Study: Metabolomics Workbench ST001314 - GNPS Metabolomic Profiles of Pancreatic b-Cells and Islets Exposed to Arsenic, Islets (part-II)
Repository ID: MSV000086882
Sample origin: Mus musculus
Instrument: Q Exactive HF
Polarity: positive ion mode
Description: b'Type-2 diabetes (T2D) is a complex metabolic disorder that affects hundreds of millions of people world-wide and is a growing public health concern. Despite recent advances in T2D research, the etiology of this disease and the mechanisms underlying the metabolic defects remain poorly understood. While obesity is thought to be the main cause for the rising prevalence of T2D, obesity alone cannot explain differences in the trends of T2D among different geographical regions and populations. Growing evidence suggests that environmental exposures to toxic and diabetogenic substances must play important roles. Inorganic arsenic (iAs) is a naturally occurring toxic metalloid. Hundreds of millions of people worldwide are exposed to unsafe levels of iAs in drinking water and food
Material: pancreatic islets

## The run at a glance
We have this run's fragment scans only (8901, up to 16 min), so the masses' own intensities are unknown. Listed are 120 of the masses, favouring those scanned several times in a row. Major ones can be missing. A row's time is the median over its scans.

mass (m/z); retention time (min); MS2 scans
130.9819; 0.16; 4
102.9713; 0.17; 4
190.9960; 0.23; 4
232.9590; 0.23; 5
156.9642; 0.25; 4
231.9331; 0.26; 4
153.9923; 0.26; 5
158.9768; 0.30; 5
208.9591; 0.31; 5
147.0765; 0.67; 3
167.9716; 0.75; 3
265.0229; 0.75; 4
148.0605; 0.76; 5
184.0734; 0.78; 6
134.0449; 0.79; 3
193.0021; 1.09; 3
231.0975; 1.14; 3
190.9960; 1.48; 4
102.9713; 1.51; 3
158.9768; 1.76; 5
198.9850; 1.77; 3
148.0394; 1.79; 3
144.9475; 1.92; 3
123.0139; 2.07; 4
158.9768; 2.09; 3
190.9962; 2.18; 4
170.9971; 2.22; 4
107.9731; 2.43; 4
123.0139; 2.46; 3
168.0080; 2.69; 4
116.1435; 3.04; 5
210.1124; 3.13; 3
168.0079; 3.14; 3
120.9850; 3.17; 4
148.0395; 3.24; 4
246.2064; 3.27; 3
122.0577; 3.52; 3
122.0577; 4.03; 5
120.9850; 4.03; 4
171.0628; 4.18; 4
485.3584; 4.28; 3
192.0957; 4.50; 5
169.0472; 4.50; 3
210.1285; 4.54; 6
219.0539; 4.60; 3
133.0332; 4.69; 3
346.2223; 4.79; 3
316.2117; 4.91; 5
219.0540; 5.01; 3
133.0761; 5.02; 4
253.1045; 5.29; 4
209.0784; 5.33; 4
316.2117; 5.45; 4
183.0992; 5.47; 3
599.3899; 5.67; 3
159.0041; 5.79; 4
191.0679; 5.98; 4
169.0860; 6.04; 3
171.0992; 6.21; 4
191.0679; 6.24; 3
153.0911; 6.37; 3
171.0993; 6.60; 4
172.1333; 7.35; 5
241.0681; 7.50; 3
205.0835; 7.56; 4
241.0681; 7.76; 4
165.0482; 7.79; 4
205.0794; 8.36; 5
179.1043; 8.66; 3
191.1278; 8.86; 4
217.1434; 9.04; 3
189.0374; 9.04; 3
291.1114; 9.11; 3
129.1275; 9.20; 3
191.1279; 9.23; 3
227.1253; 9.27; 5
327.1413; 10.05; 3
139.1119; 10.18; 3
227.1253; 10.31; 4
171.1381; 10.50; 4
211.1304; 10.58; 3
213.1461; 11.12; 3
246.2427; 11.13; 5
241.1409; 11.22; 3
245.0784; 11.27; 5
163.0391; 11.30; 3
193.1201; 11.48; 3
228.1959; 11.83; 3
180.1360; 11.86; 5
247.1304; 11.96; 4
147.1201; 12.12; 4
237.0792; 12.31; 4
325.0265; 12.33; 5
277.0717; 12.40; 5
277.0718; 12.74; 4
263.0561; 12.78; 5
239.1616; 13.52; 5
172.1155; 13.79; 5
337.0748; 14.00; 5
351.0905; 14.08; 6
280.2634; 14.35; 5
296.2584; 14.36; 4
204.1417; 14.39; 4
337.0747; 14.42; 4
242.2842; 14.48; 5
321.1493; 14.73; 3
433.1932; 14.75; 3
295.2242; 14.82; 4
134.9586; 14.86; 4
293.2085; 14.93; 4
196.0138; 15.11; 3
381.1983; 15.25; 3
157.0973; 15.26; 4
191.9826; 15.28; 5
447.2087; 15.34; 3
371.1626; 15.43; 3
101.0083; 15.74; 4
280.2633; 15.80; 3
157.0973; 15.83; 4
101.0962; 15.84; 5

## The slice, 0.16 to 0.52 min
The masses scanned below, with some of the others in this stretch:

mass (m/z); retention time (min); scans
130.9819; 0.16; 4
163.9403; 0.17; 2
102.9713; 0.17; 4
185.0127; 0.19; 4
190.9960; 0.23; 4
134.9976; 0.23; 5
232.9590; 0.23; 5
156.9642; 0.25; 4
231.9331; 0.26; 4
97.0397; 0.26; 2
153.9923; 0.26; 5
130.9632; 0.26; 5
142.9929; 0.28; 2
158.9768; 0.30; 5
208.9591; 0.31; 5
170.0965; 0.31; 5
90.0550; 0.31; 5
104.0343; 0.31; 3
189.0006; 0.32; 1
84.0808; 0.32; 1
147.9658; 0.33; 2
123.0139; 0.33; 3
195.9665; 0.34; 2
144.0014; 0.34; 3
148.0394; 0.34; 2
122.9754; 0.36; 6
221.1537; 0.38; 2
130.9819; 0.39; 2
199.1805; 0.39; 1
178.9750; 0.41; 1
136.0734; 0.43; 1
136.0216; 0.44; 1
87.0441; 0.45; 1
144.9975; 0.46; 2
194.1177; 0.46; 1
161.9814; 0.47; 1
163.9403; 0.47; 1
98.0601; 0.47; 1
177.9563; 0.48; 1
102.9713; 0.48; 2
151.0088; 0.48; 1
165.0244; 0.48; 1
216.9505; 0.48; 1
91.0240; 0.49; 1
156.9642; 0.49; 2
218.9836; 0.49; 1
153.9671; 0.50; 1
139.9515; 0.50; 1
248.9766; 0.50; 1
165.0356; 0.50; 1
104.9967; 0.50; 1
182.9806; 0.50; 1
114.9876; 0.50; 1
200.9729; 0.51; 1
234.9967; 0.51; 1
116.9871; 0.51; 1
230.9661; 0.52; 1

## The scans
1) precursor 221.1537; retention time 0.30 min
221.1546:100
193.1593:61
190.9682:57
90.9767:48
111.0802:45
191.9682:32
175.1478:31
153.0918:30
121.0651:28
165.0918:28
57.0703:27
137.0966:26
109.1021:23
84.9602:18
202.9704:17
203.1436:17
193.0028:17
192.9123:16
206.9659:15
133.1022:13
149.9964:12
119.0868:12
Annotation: Composition C14H21O2+; not identified further.
Peak formulas, by exact mass: 221.1546 C14H21O2+ (precursor) | 203.1436 C14H19O+ | 193.1593 C13H21O+ | 175.1478 C13H19+ | 165.0918 C10H13O2+ | 153.0918 C9H13O2+ | 137.0966 C9H13O+ | 121.0651 C8H9O+ | 111.0802 C7H11O+ | 109.1021 C8H13+ | 57.0703 C4H9+

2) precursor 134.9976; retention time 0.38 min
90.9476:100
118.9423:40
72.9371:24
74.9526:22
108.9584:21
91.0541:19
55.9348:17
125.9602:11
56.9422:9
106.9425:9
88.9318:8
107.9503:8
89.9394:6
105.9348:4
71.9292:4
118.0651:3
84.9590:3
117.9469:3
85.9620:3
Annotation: Likely inorganic or metal-containing ion.

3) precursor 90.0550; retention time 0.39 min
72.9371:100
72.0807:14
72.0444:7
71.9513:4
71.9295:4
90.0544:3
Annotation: Composition C3H8NO2+; not identified further. Some main peaks are unassigned, so the spectrum may be mixed.

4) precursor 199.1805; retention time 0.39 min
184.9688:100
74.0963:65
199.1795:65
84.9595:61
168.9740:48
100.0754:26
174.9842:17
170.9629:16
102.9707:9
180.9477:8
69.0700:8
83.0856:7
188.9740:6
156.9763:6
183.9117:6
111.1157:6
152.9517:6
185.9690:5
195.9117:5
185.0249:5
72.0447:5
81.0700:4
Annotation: C11H23N2O+; most likely C11H22N2O as [M+H]+. No structure assigned. Some main peaks are unassigned, so the spectrum may be mixed.

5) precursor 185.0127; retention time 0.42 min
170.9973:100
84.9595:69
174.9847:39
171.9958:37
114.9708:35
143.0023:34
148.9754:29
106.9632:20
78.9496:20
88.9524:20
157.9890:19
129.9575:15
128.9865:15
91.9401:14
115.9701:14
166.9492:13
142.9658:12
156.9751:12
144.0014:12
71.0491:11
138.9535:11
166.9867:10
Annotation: Likely inorganic or metal-containing ion.

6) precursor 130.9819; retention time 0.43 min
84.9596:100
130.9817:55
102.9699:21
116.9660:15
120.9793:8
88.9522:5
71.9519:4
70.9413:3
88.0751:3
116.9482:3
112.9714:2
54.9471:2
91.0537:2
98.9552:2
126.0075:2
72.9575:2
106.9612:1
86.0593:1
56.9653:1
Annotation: Likely inorganic or metal-containing ion.

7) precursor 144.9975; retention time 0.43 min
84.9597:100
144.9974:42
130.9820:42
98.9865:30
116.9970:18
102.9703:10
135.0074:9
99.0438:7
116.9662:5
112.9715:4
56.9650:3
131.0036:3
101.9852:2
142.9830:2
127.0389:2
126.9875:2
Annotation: Likely inorganic or metal-containing ion.

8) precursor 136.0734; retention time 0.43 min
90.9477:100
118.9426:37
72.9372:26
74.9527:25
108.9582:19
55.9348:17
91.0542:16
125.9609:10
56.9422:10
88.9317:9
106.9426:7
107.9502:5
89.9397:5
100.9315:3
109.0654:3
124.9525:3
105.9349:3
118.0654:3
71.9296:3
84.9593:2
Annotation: Likely inorganic or metal-containing ion.

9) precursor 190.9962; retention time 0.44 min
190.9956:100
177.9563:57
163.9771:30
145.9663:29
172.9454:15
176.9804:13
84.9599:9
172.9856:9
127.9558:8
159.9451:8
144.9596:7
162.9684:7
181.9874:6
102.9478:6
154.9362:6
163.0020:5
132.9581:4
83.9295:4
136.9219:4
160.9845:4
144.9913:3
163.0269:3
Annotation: Likely inorganic or metal-containing ion.

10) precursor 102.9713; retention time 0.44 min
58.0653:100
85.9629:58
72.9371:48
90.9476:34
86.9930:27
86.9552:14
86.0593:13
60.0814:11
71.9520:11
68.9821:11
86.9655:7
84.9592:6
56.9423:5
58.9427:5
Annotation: Likely inorganic or metal-containing ion.

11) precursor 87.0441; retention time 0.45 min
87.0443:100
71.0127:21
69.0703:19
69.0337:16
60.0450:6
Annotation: C4H7O2+; most likely C4H6O2 as [M+H]+. No structure assigned.
Ranked candidates for C4H6O2 [M+H]+: Vinyl acetate, C=COC(C)=O 0.15 | beta-Butyrolactone, CC1CC(=O)O1 0.03 | something else 0.82
Peak formulas, by exact mass: 87.0443 C4H7O2+ (precursor) | 71.0127 C3H3O2+ | 69.0337 C4H5O+

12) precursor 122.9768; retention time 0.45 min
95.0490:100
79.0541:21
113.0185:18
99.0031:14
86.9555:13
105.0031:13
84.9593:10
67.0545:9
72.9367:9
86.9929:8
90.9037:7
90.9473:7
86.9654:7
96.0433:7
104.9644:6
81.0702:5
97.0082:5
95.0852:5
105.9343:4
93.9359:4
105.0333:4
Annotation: Neutral losses: 2 H2O to 86.9555. Formula: undetermined. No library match.

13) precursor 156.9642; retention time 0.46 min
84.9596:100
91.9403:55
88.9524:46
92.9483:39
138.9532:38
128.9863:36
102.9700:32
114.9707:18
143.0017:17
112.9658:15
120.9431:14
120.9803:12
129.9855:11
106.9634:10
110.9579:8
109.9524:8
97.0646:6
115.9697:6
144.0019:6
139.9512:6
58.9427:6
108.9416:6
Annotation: Likely inorganic or metal-containing ion.

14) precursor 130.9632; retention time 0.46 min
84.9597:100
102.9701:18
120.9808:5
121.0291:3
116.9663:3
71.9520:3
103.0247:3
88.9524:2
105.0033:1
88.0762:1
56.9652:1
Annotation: Likely inorganic or metal-containing ion.

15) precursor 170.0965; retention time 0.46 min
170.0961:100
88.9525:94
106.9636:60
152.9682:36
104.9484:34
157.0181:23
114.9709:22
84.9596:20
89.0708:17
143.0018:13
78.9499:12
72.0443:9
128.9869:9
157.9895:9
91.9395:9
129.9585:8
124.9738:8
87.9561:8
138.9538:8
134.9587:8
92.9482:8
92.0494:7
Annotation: Best ion formula, uncertain: C12H12N+. Some main peaks are unassigned, so the spectrum may be mixed.

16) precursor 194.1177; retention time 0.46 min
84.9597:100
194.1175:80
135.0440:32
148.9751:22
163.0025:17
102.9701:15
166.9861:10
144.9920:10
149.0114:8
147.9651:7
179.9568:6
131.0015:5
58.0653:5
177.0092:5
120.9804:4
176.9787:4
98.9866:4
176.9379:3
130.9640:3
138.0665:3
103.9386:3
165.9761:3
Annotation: Composition C11H16NO2+; not identified further. A better scan would help confirm this. Some main peaks are unassigned, so the spectrum may be mixed.

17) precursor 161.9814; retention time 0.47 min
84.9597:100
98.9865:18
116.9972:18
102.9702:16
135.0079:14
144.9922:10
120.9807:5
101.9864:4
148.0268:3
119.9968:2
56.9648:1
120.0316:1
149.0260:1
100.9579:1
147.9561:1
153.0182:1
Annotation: Likely inorganic or metal-containing ion.

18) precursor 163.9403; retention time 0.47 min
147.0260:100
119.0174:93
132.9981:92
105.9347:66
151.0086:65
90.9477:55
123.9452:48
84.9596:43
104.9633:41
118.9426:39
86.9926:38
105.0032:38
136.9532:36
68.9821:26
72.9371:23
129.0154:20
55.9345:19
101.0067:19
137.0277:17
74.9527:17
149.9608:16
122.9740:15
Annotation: Likely inorganic or metal-containing ion.

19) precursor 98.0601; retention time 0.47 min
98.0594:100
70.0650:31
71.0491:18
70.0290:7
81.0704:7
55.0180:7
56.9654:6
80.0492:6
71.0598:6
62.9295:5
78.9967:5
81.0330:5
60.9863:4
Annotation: Composition C5H8NO+; not identified further.
Peak formulas, by exact mass: 98.0594 C5H8NO+ (precursor) | 81.0330 C5H5O+ | 80.0492 C5H6N+ | 71.0491 C4H7O+ | 70.0650 C4H8N+ | 70.0290 C3H4NO+ | 55.0180 C3H3O+

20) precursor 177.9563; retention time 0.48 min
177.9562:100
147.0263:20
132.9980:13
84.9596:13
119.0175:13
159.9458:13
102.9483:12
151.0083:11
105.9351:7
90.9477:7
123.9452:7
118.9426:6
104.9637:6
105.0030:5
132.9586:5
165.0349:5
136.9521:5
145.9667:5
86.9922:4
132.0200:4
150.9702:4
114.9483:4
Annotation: Likely inorganic or metal-containing ion.

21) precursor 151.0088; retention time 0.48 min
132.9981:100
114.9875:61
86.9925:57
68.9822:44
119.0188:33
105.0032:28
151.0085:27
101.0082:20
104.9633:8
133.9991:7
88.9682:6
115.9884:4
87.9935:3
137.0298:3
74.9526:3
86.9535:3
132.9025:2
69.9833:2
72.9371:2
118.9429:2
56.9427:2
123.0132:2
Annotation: Likely magnesium adduct ion: MgC2H7O6+.

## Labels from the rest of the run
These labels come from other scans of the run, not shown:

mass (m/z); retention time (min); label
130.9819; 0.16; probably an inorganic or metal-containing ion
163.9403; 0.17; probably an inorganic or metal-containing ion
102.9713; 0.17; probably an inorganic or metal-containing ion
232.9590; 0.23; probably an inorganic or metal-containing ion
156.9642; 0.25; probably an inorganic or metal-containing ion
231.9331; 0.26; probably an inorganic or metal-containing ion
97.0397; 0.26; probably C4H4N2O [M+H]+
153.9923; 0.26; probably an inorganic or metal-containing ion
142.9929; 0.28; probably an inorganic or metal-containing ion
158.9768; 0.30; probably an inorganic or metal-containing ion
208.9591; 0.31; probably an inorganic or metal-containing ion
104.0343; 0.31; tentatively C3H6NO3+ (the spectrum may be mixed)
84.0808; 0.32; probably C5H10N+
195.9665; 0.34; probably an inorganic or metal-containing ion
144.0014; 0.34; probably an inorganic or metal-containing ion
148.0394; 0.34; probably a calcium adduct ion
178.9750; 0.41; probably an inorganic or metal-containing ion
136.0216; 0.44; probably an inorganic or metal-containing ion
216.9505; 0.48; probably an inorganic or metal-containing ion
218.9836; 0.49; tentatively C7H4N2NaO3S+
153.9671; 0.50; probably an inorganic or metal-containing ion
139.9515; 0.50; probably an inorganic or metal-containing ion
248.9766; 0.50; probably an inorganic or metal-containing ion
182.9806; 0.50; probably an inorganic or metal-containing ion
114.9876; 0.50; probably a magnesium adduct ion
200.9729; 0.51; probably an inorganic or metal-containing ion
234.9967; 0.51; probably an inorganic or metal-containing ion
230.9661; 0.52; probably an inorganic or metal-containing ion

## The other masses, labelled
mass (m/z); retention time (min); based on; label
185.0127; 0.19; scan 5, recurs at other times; probably an inorganic or metal-containing ion (perhaps background, or a peak's tail)
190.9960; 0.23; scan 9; probably an inorganic or metal-containing ion
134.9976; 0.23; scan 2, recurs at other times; probably an inorganic or metal-containing ion (perhaps background, or a peak's tail)
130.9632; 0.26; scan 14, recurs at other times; probably an inorganic or metal-containing ion (perhaps background, or a peak's tail)
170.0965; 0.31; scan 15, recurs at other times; tentatively C12H12N+ (the spectrum may be mixed) (perhaps background, or a peak's tail)
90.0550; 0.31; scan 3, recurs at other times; probably C3H8NO2+ (the spectrum may be mixed) (perhaps background, or a peak's tail)
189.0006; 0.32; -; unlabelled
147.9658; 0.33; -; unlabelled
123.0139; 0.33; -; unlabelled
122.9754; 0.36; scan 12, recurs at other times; unlabelled (perhaps background, or a peak's tail)
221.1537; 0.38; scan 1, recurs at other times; C14H21O2+ (perhaps background, or a peak's tail)
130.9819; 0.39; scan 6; probably an inorganic or metal-containing ion
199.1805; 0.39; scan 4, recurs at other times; probably C11H22N2O [M+H]+ (the spectrum may be mixed) (perhaps background, or a peak's tail)
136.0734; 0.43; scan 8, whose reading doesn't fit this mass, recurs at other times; unlabelled (perhaps background, or a peak's tail)
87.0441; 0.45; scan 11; probably C4H6O2 [M+H]+
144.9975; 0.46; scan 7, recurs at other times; probably an inorganic or metal-containing ion (perhaps background, or a peak's tail)
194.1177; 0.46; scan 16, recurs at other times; probably C11H16NO2+ (the spectrum may be mixed) (perhaps background, or a peak's tail)
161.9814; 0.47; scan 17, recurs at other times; probably an inorganic or metal-containing ion (perhaps background, or a peak's tail)
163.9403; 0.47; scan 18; probably an inorganic or metal-containing ion
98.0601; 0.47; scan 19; C5H8NO+
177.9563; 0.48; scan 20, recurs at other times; probably an inorganic or metal-containing ion (perhaps background, or a peak's tail)
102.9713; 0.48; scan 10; probably an inorganic or metal-containing ion
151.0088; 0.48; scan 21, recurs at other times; probably a magnesium adduct ion (perhaps background, or a peak's tail)
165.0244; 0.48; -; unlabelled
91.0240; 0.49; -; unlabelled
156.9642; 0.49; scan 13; probably an inorganic or metal-containing ion
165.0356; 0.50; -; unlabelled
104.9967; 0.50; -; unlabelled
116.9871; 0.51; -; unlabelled